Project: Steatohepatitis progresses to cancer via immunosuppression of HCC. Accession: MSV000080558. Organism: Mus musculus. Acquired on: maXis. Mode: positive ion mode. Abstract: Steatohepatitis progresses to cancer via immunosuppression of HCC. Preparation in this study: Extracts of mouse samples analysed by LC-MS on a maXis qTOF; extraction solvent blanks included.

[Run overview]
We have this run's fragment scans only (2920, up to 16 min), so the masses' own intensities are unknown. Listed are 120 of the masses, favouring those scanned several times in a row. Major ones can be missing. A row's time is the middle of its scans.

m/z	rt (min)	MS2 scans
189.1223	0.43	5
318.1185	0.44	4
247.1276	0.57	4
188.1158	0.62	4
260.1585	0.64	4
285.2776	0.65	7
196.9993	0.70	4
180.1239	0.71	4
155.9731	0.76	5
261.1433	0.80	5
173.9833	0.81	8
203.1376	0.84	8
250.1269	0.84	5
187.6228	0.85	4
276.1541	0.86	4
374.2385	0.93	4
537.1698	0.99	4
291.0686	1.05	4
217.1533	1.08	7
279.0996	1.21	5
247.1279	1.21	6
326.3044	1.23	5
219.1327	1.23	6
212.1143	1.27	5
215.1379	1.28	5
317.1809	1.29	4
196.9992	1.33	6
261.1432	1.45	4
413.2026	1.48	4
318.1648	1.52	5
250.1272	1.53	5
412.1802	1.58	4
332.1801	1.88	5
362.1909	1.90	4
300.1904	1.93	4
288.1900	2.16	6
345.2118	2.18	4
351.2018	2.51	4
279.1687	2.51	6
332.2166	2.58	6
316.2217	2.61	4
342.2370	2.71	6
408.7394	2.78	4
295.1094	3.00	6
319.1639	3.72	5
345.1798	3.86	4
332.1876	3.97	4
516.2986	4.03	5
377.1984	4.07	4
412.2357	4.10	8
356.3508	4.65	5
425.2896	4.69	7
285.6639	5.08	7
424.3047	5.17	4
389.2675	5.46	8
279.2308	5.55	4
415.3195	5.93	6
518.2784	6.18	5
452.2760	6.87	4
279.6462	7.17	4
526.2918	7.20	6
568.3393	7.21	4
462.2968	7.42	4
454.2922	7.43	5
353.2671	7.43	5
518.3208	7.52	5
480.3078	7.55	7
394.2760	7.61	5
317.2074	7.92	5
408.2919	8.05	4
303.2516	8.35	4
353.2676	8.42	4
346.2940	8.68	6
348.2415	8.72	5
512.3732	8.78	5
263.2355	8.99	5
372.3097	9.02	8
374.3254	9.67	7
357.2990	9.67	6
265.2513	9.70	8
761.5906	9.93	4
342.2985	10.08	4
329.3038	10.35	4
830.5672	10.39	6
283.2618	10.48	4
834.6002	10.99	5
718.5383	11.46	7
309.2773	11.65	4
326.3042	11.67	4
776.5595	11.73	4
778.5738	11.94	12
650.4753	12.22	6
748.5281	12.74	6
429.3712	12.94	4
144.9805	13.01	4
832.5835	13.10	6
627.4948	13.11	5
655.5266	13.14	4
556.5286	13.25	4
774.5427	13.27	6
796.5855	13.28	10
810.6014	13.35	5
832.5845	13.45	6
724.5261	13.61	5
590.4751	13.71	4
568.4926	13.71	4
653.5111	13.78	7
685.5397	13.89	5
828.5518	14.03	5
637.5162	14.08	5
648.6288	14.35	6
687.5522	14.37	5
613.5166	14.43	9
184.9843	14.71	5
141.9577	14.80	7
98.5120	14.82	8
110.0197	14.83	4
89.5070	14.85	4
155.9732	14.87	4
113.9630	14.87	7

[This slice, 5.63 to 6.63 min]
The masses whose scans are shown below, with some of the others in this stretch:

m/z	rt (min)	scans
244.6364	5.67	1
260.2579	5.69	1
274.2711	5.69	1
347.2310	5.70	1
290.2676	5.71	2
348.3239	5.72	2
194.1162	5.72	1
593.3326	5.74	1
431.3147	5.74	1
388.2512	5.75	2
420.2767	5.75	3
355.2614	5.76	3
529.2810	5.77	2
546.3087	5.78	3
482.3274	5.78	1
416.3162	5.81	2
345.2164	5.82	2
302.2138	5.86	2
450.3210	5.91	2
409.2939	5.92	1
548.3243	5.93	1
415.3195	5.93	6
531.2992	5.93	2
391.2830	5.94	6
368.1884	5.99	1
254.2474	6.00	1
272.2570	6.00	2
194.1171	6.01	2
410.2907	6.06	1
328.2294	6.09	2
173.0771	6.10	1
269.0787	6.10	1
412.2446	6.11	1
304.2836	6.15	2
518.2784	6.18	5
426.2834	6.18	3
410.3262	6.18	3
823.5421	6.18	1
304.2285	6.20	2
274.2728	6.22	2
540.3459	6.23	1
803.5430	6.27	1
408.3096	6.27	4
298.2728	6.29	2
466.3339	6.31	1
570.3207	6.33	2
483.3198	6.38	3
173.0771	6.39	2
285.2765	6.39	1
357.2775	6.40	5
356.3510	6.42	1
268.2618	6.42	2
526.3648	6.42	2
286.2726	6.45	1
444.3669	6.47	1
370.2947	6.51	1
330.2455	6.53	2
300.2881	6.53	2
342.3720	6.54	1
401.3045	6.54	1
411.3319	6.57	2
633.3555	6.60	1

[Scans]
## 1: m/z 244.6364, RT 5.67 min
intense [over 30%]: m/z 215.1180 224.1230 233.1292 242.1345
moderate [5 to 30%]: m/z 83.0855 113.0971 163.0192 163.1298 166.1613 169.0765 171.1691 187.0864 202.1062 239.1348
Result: Unassigned.

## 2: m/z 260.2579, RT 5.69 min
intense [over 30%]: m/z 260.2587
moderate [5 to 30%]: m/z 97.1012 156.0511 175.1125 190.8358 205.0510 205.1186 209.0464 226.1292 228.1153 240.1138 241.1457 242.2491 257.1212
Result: Ion formula probably C15H34NO2+.

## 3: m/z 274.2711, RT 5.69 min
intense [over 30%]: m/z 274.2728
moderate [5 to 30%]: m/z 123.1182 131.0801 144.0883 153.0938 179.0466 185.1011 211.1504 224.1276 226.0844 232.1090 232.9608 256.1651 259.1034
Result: Ion formula probably C16H36NO2+. A better scan would help confirm this.

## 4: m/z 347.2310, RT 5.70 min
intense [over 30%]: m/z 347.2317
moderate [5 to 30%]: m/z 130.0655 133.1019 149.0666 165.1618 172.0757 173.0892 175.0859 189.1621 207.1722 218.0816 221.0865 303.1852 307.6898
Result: Ion formula probably C20H31N2O3+. A better scan would help confirm this.
Assigned peaks: 130.0655 C9H8N+ | 133.1019 C10H13+ | 165.1618 C12H21+ (loss of C8H10N2O3) | 172.0757 C11H10NO+ (loss of C9H21NO2) | 175.0859 C10H11N2O+ (loss of C10H20O2) | 189.1621 C14H21+ (loss of C6H10N2O3) | 207.1722 C14H23O+ (loss of C6H8N2O2) | 218.0816 C12H12NO3+ (loss of C8H19N) | 347.2317 precursor

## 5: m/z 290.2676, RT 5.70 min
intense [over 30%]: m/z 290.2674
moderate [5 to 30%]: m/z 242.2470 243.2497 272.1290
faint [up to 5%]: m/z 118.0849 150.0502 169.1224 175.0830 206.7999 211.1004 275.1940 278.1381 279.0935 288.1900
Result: Ion formula probably C16H36NO3+. A better scan would help confirm this.

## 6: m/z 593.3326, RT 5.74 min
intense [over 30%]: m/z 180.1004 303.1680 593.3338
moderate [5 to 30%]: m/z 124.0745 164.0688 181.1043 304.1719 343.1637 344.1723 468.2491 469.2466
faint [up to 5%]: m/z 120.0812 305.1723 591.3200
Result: Likely formula C33H44N4O6 ([M+H]+, ion C33H45N4O6+). Class: Tetrapyrroles and derivatives.
Chance of each structure for C33H44N4O6 [M+H]+: Urobilinogen, CCC1=C(C)C(Cc2[nH]c(Cc3[nH]c(CC4NC(=O)C(C)=C4CC)c(C)c3CCC(=O)O)c(CCC(=O)O)c2C)NC1=O, p=47% | CCC1=C(C)C(Cc2[nH]c(Cc3[nH]c(CC4NC(=O)C(CC)=C4C)c(C)c3CCC(=O)O)c(CCC(=O)O)c2C)NC1=O, p=14% | something else, p=39%
Assigned peaks: 124.0745 C7H10NO+ | 164.0688 C9H10NO2+ | 180.1004 C10H14NO2+ | 303.1680 C17H23N2O3+ | 343.1637 C19H23N2O4+ | 344.1723 C22H22N3O+ | 593.3338 precursor

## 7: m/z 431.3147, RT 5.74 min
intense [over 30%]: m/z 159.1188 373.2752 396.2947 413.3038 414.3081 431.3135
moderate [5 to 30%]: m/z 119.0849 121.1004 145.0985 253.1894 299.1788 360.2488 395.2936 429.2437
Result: Ion formula probably C27H43O4+. Some main peaks are unassigned, so the spectrum may be mixed.

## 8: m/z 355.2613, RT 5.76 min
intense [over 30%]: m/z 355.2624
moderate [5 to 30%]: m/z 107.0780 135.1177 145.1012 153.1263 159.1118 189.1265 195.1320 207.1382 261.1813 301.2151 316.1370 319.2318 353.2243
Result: Composition C24H35O2+; not identified further. A better scan would help confirm this.

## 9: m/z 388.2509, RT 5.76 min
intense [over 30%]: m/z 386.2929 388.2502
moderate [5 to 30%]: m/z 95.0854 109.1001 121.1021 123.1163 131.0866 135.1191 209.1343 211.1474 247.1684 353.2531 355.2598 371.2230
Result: Mass differences fit NH3 to 371.2230. By mass alone: 123.1163 C9H15+, 121.1021 C9H13+, 95.0854 C7H11+.

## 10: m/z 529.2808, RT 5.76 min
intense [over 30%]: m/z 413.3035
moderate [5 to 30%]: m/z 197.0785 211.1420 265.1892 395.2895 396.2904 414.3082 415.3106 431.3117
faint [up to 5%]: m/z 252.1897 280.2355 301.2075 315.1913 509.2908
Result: Composition C27H45O8S+; not identified further. A better scan would help confirm this.
Assigned peaks: 197.0785 C10H13O4+ | 413.3035 C24H45O3S+ (loss of C3O5) | 431.3117 C27H43O4+ (loss of H2O4S)

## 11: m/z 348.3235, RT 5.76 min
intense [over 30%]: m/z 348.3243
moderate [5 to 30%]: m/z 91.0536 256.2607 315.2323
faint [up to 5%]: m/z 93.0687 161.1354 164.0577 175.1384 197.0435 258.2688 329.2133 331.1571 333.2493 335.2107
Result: Ion formula probably C23H42NO+. A better scan would help confirm this.

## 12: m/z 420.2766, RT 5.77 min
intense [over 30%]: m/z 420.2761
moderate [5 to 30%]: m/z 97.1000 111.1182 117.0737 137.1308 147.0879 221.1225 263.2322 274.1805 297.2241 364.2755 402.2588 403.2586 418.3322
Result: Composition C21H42NO5S+; not identified further. A better scan would help confirm this.

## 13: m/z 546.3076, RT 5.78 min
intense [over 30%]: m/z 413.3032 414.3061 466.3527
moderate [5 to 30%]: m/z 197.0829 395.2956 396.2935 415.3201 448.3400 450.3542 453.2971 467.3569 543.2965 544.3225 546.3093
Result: Composition C27H48NO8S+; not identified further. This ion alone may not settle the call.
Assigned peaks: 197.0829 C7H17O4S+ | 413.3032 C24H45O3S+ (loss of C3H3NO5) | 415.3201 C24H47O3S+ (loss of C3HNO5) | 448.3400 C27H46NO4+ (loss of H2O4S) | 450.3542 C27H48NO4+ (loss of O4S) | 453.2971 C26H45O4S+ (loss of CH3NO4) | 466.3527 C27H48NO5+ (loss of SO3) | 546.3093 precursor

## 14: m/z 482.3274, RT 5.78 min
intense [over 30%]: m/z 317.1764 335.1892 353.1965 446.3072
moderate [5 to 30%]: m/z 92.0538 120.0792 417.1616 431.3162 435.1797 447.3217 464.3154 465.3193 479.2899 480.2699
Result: [M+H]+ of C27H47NO4S; a weak lead is CSCCNC(=O)CCC(C)C1CCC2C3C(O)CC4CC(O)CCC4(C)C3CC(O)C12C or something close to it. A better scan would help confirm this.
Chance of each structure for C27H47NO4S [M+H]+: CSCCNC(=O)CCC(C)C1CCC2C3C(O)CC4CC(O)CCC4(C)C3CC(O)C12C, p=37% | CSCCNC(=O)CCC(C)C1CCC2C3C(O)C(O)C4CC(O)CCC4(C)C3CCC12C, p=11% | something else, p=52%
Assigned peaks: 92.0538 C3H10NS+ | 120.0792 C8H10N+ | 317.1764 C16H29O4S+ (loss of C11H19N) | 446.3072 C27H44NO2S+ (loss of 2 H2O) | 464.3154 C27H46NO3S+ (loss of H2O)

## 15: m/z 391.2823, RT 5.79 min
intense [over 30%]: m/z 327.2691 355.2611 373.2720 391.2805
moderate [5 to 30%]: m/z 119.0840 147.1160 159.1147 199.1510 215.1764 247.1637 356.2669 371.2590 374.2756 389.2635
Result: Composition C24H39O4+; not identified further.
Assigned peaks: 119.0840 C9H11+ | 147.1160 C11H15+ | 159.1147 C12H15+ | 215.1764 C16H23+ (loss of C8H16O4) | 327.2691 C23H35O+ (loss of CH2O2 + H2O) | 355.2611 C24H35O2+ (loss of 2 H2O) | 373.2720 C24H37O3+ (loss of H2O) | 391.2805 precursor

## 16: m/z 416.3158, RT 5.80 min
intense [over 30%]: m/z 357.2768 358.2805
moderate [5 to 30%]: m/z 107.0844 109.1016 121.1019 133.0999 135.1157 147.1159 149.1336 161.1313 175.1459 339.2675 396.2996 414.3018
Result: Composition C26H42NO3+; not identified further. Class: Steroids and steroid derivatives. A better scan would help confirm this.
Assigned peaks: 107.0844 C8H11+ | 109.1016 C8H13+ | 121.1019 C9H13+ | 133.0999 C10H13+ | 135.1157 C10H15+ | 147.1159 C11H15+ | 161.1313 C12H17+ | 175.1459 C13H19+ | 339.2675 C24H35O+ (loss of C2H7NO2) | 357.2768 C24H37O2+ (loss of C2H5NO)

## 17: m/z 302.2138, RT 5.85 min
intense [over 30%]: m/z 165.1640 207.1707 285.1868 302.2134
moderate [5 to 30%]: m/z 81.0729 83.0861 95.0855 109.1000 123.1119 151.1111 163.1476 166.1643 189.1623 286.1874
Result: Composition C16H32NO2S+; not identified further.
Assigned peaks: 83.0861 C6H11+ | 95.0855 C7H11+ | 109.1000 C8H13+ (loss of C8H19NO2S) | 151.1111 C10H15O+ | 163.1476 C12H19+ | 165.1640 C12H21+ (loss of C4H11NO2S) | 189.1623 C14H21+ | 285.1868 C16H29O2S+ (loss of NH3) | 302.2134 precursor

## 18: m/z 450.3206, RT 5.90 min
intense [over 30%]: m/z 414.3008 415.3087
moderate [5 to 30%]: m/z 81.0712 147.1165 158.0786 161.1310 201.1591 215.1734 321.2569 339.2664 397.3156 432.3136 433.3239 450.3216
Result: [M+H]+ of C26H43NO5. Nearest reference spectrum Glycoursodeoxycholic acid, CC(CCC(=O)NCC(=O)O)C1CCC2C3C(O)CC4CC(O)CCC4(C)C3CCC12C; the fit is partial, so an isomer is as likely.
Assigned peaks: 147.1165 C11H15+ | 161.1310 C12H17+ | 321.2569 C24H33+ | 339.2664 C24H35O+ | 414.3008 C26H40NO3+ (loss of 2 H2O) | 450.3216 precursor

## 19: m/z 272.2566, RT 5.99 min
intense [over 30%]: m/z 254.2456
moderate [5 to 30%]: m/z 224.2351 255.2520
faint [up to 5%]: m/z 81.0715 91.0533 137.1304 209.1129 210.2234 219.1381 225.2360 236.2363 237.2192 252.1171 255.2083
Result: Likely formula C16H33NO2 ([M+H]+, ion C16H34NO2+).
Assigned peaks: 224.2351 C15H30N+ (loss of CH4O2) | 254.2456 C16H32NO+ (loss of H2O)

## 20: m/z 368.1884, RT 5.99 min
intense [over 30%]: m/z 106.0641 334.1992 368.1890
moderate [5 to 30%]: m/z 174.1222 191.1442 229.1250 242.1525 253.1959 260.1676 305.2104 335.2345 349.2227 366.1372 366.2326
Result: Candidate ion formulas, none certain: C19H30NO4S+, score 0.52. Top candidate: [M+H]+ of C19H29NO4S. Assuming C19H30NO4S+: assigned ions: 334.1992 C19H28NO4+, 305.2104 C19H29O3+, 260.1676 C13H26NO2S+, 253.1959 C16H29S+, 242.1525 C16H20NO+, 229.1250 C12H21O2S+, 191.1442 C10H23OS+, 106.0641 C7H8N+. Mass differences fit H2S to 334.1992.

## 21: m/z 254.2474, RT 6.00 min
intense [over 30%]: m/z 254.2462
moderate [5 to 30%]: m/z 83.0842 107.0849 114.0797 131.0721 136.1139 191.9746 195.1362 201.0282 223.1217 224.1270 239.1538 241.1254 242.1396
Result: Ion formula probably C16H32NO+.

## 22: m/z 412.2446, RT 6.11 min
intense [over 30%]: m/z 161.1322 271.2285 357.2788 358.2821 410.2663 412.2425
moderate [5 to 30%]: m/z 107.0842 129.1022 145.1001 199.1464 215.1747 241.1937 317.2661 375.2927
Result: Level 3: LPE 13:0 | C18H38NO7P | [M+H]+.
Assigned peaks: 107.0842 C8H11+ | 145.1001 C11H13+ | 161.1322 C12H17+ | 199.1464 C15H19+ | 317.2661 C18H37O4+ (loss of H2NO3P) | 412.2425 precursor

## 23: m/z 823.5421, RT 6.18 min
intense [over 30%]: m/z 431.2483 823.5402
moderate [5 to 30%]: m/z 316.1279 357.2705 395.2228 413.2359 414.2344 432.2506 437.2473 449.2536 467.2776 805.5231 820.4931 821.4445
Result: No annotation.

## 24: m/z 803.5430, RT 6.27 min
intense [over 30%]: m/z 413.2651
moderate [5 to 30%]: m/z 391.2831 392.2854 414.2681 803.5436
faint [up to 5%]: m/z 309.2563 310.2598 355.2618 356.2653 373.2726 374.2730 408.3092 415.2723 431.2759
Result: Composition C48H76NaO8+; not identified further.

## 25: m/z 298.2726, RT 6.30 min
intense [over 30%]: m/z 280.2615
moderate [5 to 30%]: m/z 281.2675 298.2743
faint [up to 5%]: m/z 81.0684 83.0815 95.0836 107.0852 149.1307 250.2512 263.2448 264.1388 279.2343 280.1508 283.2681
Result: Composition C18H36NO2+; not identified further.
Assigned peaks: 280.2615 C18H34NO+ (loss of H2O) | 298.2743 precursor

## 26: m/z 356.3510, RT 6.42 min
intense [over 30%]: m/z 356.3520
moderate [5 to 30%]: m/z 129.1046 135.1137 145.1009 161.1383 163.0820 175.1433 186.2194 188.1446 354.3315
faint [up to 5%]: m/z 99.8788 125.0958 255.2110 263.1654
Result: Ion formula probably C22H46NO2+.

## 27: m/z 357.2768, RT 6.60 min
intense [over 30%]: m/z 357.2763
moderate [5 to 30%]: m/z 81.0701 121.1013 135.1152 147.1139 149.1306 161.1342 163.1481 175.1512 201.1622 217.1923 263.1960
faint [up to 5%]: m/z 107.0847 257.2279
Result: Composition C24H37O2+; not identified further.

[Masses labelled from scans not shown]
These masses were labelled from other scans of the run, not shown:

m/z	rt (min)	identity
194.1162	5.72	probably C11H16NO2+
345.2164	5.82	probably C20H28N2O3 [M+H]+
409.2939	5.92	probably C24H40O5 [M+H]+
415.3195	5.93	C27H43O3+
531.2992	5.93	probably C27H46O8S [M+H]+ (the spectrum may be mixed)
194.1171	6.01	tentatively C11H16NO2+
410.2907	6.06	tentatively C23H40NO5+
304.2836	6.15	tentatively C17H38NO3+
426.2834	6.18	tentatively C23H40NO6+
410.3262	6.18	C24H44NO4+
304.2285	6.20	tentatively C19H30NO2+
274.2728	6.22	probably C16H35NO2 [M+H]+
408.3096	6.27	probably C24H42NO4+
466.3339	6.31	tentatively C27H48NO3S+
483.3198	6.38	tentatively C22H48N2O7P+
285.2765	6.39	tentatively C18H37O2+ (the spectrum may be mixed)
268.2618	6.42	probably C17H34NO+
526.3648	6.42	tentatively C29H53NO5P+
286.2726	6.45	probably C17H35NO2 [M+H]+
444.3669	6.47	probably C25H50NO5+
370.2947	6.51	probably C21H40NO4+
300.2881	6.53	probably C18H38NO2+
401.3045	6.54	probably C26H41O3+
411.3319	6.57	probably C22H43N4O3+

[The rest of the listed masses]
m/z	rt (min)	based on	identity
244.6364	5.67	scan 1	unknown
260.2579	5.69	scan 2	tentatively C15H34NO2+
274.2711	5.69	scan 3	tentatively C16H36NO2+
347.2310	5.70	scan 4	tentatively C20H31N2O3+
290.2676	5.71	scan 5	tentatively C16H36NO3+
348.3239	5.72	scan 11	tentatively C23H42NO+
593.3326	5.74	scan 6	probably C33H44N4O6 [M+H]+
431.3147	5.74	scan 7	tentatively C27H43O4+ (the spectrum may be mixed)
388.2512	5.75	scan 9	unknown
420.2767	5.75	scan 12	probably C21H42NO5S+
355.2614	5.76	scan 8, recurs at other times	probably C24H35O2+ (perhaps background, or a peak's tail)
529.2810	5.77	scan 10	probably C27H45O8S+
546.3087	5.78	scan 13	probably C27H48NO8S+
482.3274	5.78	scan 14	tentatively CSCCNC(=O)CCC(C)C1CCC2C3C(O)CC4CC(O)CCC4(C)C3CC(O)C12C or an isomer, C27H47NO4S [M+H]+
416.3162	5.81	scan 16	probably C26H42NO3+
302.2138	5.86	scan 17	C16H32NO2S+
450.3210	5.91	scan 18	tentatively Glycoursodeoxycholic acid or an isomer, C26H43NO5 [M+H]+
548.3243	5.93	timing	probably [M+NH4]+ of the molecule that gives 531.2992 (C27H46O8S)
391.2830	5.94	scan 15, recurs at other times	C24H39O4+ (perhaps background, or a peak's tail)
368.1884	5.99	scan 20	unknown
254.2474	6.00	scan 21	tentatively C16H32NO+
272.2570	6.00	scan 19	probably C16H33NO2 [M+H]+
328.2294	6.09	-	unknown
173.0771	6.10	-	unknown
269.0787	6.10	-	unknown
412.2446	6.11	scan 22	LPE 13:0, C18H38NO7P [M+H]+
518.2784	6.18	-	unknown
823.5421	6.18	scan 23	unknown
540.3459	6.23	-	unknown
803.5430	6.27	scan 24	C48H76NaO8+
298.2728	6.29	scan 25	C18H36NO2+
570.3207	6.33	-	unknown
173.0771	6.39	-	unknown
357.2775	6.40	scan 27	probably C24H37O2+
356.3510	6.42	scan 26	tentatively C22H46NO2+
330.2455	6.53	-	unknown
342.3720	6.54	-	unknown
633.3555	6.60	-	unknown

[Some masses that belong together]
- At 5.93 min, 2 masses probably come from one molecule, C27H46O8S: 531.2992 [M+H]+ and 548.3243 [M+NH4]+.